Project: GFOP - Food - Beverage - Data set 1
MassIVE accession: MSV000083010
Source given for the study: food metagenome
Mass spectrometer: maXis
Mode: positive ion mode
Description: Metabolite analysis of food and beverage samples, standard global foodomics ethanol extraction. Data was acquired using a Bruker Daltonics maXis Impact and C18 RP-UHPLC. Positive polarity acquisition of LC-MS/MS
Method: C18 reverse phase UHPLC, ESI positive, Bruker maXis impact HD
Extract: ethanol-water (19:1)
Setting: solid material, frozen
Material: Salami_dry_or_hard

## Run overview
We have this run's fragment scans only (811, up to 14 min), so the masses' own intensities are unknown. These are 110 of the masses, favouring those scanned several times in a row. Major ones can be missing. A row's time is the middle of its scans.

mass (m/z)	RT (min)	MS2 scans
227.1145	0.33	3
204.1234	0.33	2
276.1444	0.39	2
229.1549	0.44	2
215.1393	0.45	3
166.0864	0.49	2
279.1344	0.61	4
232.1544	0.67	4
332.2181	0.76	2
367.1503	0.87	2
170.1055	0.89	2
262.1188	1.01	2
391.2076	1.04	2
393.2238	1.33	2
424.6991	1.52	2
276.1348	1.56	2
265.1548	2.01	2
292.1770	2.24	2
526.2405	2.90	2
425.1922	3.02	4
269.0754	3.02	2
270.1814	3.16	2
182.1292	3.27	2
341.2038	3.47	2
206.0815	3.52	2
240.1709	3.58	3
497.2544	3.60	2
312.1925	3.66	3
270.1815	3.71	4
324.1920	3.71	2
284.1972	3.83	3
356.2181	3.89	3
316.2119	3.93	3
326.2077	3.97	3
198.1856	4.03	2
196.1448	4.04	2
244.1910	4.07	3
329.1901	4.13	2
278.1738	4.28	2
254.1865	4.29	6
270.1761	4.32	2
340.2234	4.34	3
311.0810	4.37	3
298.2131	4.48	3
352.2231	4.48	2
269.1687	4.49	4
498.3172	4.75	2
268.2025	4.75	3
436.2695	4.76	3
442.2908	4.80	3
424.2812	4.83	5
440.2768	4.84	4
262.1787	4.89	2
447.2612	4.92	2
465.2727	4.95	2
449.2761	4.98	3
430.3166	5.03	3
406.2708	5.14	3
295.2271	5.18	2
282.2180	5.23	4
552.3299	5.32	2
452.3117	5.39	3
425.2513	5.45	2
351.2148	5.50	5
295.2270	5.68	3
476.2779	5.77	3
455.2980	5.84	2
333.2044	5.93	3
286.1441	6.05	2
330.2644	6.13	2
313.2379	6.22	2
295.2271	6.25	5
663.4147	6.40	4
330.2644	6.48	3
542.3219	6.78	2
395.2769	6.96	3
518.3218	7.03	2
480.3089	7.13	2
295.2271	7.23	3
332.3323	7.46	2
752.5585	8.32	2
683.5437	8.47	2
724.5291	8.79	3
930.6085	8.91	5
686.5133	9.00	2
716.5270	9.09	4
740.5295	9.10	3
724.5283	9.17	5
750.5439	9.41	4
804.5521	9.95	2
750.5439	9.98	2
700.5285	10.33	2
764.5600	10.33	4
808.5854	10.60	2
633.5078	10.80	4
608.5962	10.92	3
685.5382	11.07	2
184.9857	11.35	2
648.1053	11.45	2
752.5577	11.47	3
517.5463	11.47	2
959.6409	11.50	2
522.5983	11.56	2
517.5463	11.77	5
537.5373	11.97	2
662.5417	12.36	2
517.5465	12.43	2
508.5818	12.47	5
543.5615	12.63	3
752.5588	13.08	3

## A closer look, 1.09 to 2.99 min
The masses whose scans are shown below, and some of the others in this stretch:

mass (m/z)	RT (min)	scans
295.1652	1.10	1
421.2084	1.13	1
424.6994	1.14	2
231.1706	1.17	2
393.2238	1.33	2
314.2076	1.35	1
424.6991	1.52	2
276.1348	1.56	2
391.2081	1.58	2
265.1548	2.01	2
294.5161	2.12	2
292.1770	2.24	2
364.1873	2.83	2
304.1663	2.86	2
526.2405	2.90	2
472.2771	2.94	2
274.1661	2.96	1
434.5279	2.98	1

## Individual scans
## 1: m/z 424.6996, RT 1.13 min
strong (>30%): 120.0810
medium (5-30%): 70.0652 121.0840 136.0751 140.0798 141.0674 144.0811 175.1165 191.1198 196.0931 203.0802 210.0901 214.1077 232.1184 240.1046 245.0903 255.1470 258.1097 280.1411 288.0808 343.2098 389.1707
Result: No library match. No confident formula. Fragments with one fitting formula: 144.0811 C10H10N+, 120.0810 C8H10N+, 70.0652 C4H8N+.

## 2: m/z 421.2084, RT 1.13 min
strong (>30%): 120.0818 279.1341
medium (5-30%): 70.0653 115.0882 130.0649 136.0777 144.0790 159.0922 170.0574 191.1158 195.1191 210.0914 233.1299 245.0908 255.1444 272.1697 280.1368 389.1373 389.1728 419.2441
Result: Tentative composition C20H29N4O6+.
Peak formulas, by exact mass: 279.1341 C14H19N2O4+ loss of C6H10N2O2 | 210.0914 C14H12NO+ | 159.0922 C10H11N2+ | 130.0649 C9H8N+ | 120.0818 C8H10N+ | 70.0653 C4H8N+

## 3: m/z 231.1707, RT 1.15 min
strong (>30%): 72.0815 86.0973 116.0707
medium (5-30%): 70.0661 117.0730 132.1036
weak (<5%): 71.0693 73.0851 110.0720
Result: C11H23N2O3+; most likely C11H22N2O3 as [M+H]+. No structure assigned.
Peak formulas, by exact mass: 116.0707 C5H10NO2+ loss of C6H13NO | 86.0973 C5H12N+ loss of C6H11NO3 | 72.0815 C4H10N+ loss of C7H13NO3 | 70.0661 C4H8N+ loss of C7H15NO3

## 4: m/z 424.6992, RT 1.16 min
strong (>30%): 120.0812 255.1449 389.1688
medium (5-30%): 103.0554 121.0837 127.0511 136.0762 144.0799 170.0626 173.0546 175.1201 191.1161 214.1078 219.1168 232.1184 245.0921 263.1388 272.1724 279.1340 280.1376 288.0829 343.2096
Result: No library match. No confident formula. Fragments with one fitting formula: 136.0762 C8H10NO+, 120.0812 C8H10N+.

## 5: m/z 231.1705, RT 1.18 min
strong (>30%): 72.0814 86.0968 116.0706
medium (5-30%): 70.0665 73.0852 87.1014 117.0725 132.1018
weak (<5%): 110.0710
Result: C11H23N2O3+; most likely C11H22N2O3 as [M+H]+. No structure assigned.
Peak formulas, by exact mass: 132.1018 C6H14NO2+ loss of C5H9NO | 116.0706 C5H10NO2+ loss of C6H13NO | 86.0968 C5H12N+ loss of C6H11NO3 | 72.0814 C4H10N+ loss of C7H13NO3

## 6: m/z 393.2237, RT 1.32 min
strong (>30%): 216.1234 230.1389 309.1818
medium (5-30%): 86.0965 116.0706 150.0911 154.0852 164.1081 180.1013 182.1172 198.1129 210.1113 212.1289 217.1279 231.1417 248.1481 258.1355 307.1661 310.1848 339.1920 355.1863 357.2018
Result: Composition C17H33N2O8+; not identified further. Class: Carboxylic acids and derivatives.
Peak formulas, by exact mass: 357.2018 C17H29N2O6+ loss of 2 H2O | 339.1920 C17H27N2O5+ loss of 3 H2O | 309.1818 C16H25N2O4+ | 307.1661 C16H23N2O4+ | 230.1389 C11H20NO4+ loss of C6H13NO4 | 216.1234 C10H18NO4+ loss of C7H15NO4 | 212.1289 C11H18NO3+ loss of C6H15NO5 | 198.1129 C10H16NO3+ loss of C7H17NO5 | 182.1172 C10H16NO2+ | 180.1013 C10H14NO2+ | 164.1081 C10H14NO+ | 150.0911 C9H12NO+ | 116.0706 C5H10NO2+ | 86.0965 C5H12N+

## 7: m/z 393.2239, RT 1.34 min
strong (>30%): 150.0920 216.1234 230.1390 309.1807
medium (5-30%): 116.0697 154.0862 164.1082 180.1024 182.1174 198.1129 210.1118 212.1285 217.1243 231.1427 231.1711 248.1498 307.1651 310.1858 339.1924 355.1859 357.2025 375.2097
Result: C17H33N2O8+; most likely C17H32N2O8 as [M+H]+. No structure assigned. Class: Carboxylic acids and derivatives.
Peak formulas, by exact mass: 357.2025 C17H29N2O6+ loss of 2 H2O | 339.1924 C17H27N2O5+ loss of 3 H2O | 309.1807 C16H25N2O4+ | 307.1651 C16H23N2O4+ | 248.1498 C11H22NO5+ loss of C6H11NO3 | 231.1711 C11H23N2O3+ loss of C6H10O5 | 230.1390 C11H20NO4+ loss of C6H13NO4 | 216.1234 C10H18NO4+ loss of C7H15NO4 | 212.1285 C11H18NO3+ loss of C6H15NO5 | 210.1118 C11H16NO3+ | 198.1129 C10H16NO3+ loss of C7H17NO5 | 182.1174 C10H16NO2+ | 180.1024 C10H14NO2+ | 164.1082 C10H14NO+ | 154.0862 C8H12NO2+ | 150.0920 C9H12NO+

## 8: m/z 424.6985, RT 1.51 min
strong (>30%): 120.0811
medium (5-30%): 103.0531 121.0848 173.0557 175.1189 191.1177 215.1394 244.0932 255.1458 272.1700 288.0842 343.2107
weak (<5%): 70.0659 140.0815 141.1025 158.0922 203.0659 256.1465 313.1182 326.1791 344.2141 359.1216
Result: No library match. No confident formula. Fragments with one fitting formula: 173.0557 C6H9N2O4+, 120.0811 C8H10N+.

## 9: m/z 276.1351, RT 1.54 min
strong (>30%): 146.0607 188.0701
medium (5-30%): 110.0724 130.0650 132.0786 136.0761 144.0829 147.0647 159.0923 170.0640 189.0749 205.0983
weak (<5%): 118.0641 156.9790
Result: Likely Alanyl-tryptophan, CC(N)C(=O)NC(Cc1c[nH]c2ccccc12)C(=O)O or a close isomer (C14H17N3O3, [M+H]+).
Peak formulas, by exact mass: 205.0983 C11H13N2O2+ loss of C3H5NO | 188.0701 C11H10NO2+ loss of C3H8N2O | 159.0923 C10H11N2+ loss of C4H7NO3 | 146.0607 C9H8NO+ loss of C5H10N2O2 | 136.0761 C8H10NO+ loss of C6H8N2O2 | 130.0650 C9H8N+ loss of C5H10N2O3

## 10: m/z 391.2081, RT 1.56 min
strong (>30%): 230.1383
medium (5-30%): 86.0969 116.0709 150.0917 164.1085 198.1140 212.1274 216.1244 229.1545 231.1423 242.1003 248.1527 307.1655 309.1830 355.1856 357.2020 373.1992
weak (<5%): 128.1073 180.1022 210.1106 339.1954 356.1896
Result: C17H31N2O8+; most likely C17H30N2O8 as [M+H]+. No structure assigned. Class: Carboxylic acids and derivatives.
Structure candidates for C17H30N2O8 [M+H]+, most likely first: CC(C)CC(NCC(=O)C(O)C(O)C(O)CO)C(=O)N1CCCC1C(=O)O (in silico) 17% | CCC(C)C(NCC(=O)C(O)C(O)C(O)CO)C(=O)N1CCCC1C(=O)O (in silico) 3% | none of these 80%
Peak formulas, by exact mass: 307.1655 C16H23N2O4+ | 230.1383 C11H20NO4+ loss of C6H11NO4 | 229.1545 C11H21N2O3+ loss of C6H10O5 | 180.1022 C10H14NO2+ | 150.0917 C9H12NO+ | 128.1073 C7H14NO+ | 116.0709 C5H10NO2+ | 86.0969 C5H12N+

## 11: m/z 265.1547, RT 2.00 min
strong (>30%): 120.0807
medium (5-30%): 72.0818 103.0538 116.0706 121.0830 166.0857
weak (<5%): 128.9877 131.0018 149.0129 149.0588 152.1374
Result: Likely Phenylalanylvaline, CC(C)C(NC(=O)C(N)Cc1ccccc1)C(=O)O or a close isomer (C14H20N2O3, [M+H]+). This scan alone may not settle the call.
Peak formulas, by exact mass: 166.0857 C9H12NO2+ loss of C5H9NO | 120.0807 C8H10N+ loss of C6H11NO3 | 116.0706 C5H10NO2+ loss of C9H11NO | 103.0538 C8H7+ loss of C6H14N2O3 | 72.0818 C4H10N+ loss of C10H11NO3

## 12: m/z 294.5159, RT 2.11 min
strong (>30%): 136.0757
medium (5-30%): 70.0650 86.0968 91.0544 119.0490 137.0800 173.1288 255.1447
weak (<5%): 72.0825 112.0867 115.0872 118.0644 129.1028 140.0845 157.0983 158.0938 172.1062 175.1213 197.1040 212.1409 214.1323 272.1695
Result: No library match. No confident formula. Fragments with one fitting formula: 91.0544 C7H7+, 86.0968 C5H12N+, 70.0650 C4H8N+.

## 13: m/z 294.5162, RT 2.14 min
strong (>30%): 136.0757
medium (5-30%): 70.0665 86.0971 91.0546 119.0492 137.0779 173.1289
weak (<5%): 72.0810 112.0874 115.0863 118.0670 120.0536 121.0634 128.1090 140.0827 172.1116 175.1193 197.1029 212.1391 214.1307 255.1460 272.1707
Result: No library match. No confident formula. Fragments with one fitting formula: 91.0546 C7H7+, 86.0971 C5H12N+.

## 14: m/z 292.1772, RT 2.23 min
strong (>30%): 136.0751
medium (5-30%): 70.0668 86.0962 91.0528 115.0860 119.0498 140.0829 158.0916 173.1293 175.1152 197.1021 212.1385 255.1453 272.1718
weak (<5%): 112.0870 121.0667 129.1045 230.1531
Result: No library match. Tentative formulas, best first: C14H22N5O2+ 0.22. Fragments with one fitting formula: 173.1293 C8H17N2O2+, 86.0962 C5H12N+.

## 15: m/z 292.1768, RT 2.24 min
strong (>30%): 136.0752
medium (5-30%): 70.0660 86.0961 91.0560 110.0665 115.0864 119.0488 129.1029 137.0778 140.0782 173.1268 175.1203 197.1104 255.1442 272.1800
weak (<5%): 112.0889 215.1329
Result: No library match. No confident formula. Fragments with one fitting formula: 129.1029 C6H13N2O+, 115.0864 C5H11N2O+, 86.0961 C5H12N+.

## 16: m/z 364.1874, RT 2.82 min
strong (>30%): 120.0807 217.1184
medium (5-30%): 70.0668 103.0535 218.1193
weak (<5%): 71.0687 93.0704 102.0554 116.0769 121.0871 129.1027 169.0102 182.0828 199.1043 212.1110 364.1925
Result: C18H26N3O5+; most likely C18H25N3O5 as [M+H]+. No structure assigned.
Structure candidates for C18H25N3O5 [M+H]+, most likely first: Phe-Pro-Thr, CC(O)C(NC(=O)C1CCCN1C(=O)C(N)Cc1ccccc1)C(=O)O 49% | Phe-Thr-Pro, CC(O)C(NC(=O)C(N)Cc1ccccc1)C(=O)N1CCCC1C(=O)O 3% | none of these 48%
Peak formulas, by exact mass: 217.1184 C9H17N2O4+ loss of C9H9NO | 129.1027 C6H13N2O+ | 120.0807 C8H10N+ | 103.0535 C8H7+

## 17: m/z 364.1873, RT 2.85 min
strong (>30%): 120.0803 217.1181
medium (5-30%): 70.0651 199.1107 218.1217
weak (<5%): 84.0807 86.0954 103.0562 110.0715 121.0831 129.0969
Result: C18H26N3O5+; most likely C18H25N3O5 as [M+H]+. No structure assigned.
Structure candidates for C18H25N3O5 [M+H]+, most likely first: Phe-Pro-Thr, CC(O)C(NC(=O)C1CCCN1C(=O)C(N)Cc1ccccc1)C(=O)O 49% | Phe-Thr-Pro, CC(O)C(NC(=O)C(N)Cc1ccccc1)C(=O)N1CCCC1C(=O)O 3% | none of these 48%
Peak formulas, by exact mass: 217.1181 C9H17N2O4+ loss of C9H9NO | 120.0803 C8H10N+ | 70.0651 C4H8N+

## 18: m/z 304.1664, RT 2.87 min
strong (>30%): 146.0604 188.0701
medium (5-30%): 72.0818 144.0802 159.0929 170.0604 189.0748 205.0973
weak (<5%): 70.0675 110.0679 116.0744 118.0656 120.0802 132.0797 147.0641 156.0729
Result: [M+H]+ of C16H21N3O3; a weak lead is Val-trp, CC(C)C(N)C(=O)NC(Cc1c[nH]c2ccccc12)C(=O)O or something close to it. Class: Carboxylic acids and derivatives.
Peak formulas, by exact mass: 205.0973 C11H13N2O2+ loss of C5H9NO | 188.0701 C11H10NO2+ loss of C5H12N2O | 170.0604 C11H8NO+ loss of C5H14N2O2 | 159.0929 C10H11N2+ loss of C6H11NO3 | 146.0604 C9H8NO+ loss of C7H14N2O2 | 144.0802 C10H10N+ loss of C6H12N2O3 | 72.0818 C4H10N+

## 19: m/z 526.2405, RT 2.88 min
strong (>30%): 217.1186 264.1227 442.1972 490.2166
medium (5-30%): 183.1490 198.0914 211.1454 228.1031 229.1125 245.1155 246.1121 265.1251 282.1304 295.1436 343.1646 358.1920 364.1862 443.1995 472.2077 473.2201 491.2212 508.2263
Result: C24H36N3O10+; most likely C24H35N3O10 as [M+H]+. No structure assigned.
Structure candidates for C24H35N3O10 [M+H]+, most likely first: CC(O)C(NC(=O)C1CCCN1C(=O)C(Cc1ccccc1)NCC(=O)C(O)C(O)C(O)CO)C(=O)O (in silico) 16% | none of these 84%
Peak formulas, by exact mass: 472.2077 C24H30N3O7+ loss of 3 H2O | 442.1972 C23H28N3O6+ | 364.1862 C18H26N3O5+ loss of C6H10O5 | 358.1920 C23H24N3O+ | 343.1646 C19H23N2O4+ loss of C5H13NO6 | 282.1304 C9H20N3O7+ | 264.1227 C14H18NO4+ | 246.1121 C14H16NO3+ | 228.1031 C14H14NO2+ | 217.1186 C9H17N2O4+ | 211.1454 C11H19N2O2+ | 198.0914 C13H12NO+ | 183.1490 C10H19N2O+

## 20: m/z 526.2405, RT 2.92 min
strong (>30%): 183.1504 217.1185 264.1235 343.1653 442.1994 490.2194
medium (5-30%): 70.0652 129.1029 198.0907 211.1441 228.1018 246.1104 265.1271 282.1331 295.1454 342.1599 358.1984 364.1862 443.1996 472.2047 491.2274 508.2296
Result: C24H36N3O10+; most likely C24H35N3O10 as [M+H]+. No structure assigned. Class: Carboxylic acids and derivatives.
Structure candidates for C24H35N3O10 [M+H]+, most likely first: CC(O)C(NC(=O)C1CCCN1C(=O)C(Cc1ccccc1)NCC(=O)C(O)C(O)C(O)CO)C(=O)O (in silico) 16% | none of these 84%
Peak formulas, by exact mass: 508.2296 C24H34N3O9+ loss of H2O | 491.2274 C24H33N3O8+• | 490.2194 C24H32N3O8+ loss of 2 H2O | 472.2047 C21H32N2O10+• | 442.1994 C23H28N3O6+ | 364.1862 C18H26N3O5+ loss of C6H10O5 | 358.1984 C16H28N3O6+ loss of C8H8O4 | 343.1653 C19H23N2O4+ loss of C5H13NO6 | 282.1331 C14H20NO5+ | 264.1235 C14H18NO4+ | 228.1018 C14H14NO2+ | 217.1185 C9H17N2O4+ | 211.1441 C11H19N2O2+ | 198.0907 C13H12NO+ | 183.1504 C10H19N2O+ | 129.1029 C6H13N2O+ | 70.0652 C4H8N+

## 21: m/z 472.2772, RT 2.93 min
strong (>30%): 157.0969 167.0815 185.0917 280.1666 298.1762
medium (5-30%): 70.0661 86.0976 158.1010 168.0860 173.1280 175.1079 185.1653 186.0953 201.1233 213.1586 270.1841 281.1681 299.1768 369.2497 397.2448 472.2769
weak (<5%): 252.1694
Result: C21H38N5O7+; most likely C21H37N5O7 as [M+H]+. No structure assigned.
Structure candidates for C21H37N5O7 [M+H]+, most likely first: CCC(C)C(NC(=O)C(CO)NC(=O)C1CCCN1)C(=O)NC(C(=O)NCC(=O)O)C(C)C (in silico) 10% | CC(C)CC(NC(=O)C(CO)NC(=O)C1CCCN1)C(=O)NC(C(=O)NCC(=O)O)C(C)C (in silico) 3% | none of these 87%
Peak formulas, by exact mass: 472.2769 precursor | 397.2448 C19H33N4O5+ loss of C2H5NO2 | 369.2497 C18H33N4O4+ loss of C3H5NO3 | 298.1762 C14H24N3O4+ loss of C7H14N2O3 | 280.1666 C14H22N3O3+ loss of C7H16N2O4 | 201.1233 C9H17N2O3+ | 185.1653 C10H21N2O+ | 185.0917 C8H13N2O3+ | 175.1079 C7H15N2O3+ | 173.1280 C8H17N2O2+ | 167.0815 C8H11N2O2+ | 157.0969 C7H13N2O2+ | 70.0661 C4H8N+

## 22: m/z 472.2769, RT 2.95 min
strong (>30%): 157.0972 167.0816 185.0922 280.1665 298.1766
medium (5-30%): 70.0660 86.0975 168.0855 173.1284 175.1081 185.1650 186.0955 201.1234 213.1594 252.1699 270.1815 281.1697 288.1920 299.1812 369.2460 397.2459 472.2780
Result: C21H38N5O7+; most likely C21H37N5O7 as [M+H]+. No structure assigned.
Peak formulas, by exact mass: 472.2780 precursor | 397.2459 C19H33N4O5+ loss of C2H5NO2 | 298.1766 C14H24N3O4+ loss of C7H14N2O3 | 288.1920 C13H26N3O4+ loss of C8H12N2O3 | 280.1665 C14H22N3O3+ loss of C7H16N2O4 | 270.1815 C13H24N3O3+ | 213.1594 C11H21N2O2+ | 201.1234 C9H17N2O3+ | 185.1650 C10H21N2O+ | 185.0922 C8H13N2O3+ | 175.1081 C7H15N2O3+ | 173.1284 C8H17N2O2+ | 167.0816 C8H11N2O2+ | 157.0972 C7H13N2O2+ | 86.0975 C5H12N+ | 70.0660 C4H8N+

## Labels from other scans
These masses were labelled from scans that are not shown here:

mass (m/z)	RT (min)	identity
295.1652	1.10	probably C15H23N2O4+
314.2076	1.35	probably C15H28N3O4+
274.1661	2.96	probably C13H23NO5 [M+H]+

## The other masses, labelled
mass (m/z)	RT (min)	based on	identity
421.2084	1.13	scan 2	tentatively C20H29N4O6+
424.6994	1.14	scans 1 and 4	unassigned
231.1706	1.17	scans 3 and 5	probably C11H22N2O3 [M+H]+
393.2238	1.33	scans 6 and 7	probably C17H32N2O8 [M+H]+
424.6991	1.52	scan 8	unassigned
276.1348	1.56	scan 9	likely Alanyl-tryptophan or an isomer, C14H17N3O3 [M+H]+
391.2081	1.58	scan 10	probably C17H30N2O8 [M+H]+
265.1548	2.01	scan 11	likely Phenylalanylvaline or an isomer, C14H20N2O3 [M+H]+
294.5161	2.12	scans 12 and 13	unassigned
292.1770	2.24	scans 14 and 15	unassigned
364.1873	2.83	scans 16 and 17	probably C18H25N3O5 [M+H]+
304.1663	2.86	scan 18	tentatively Val-trp or an isomer, C16H21N3O3 [M+H]+
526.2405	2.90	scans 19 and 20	probably C24H35N3O10 [M+H]+
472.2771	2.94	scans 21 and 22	probably C21H37N5O7 [M+H]+
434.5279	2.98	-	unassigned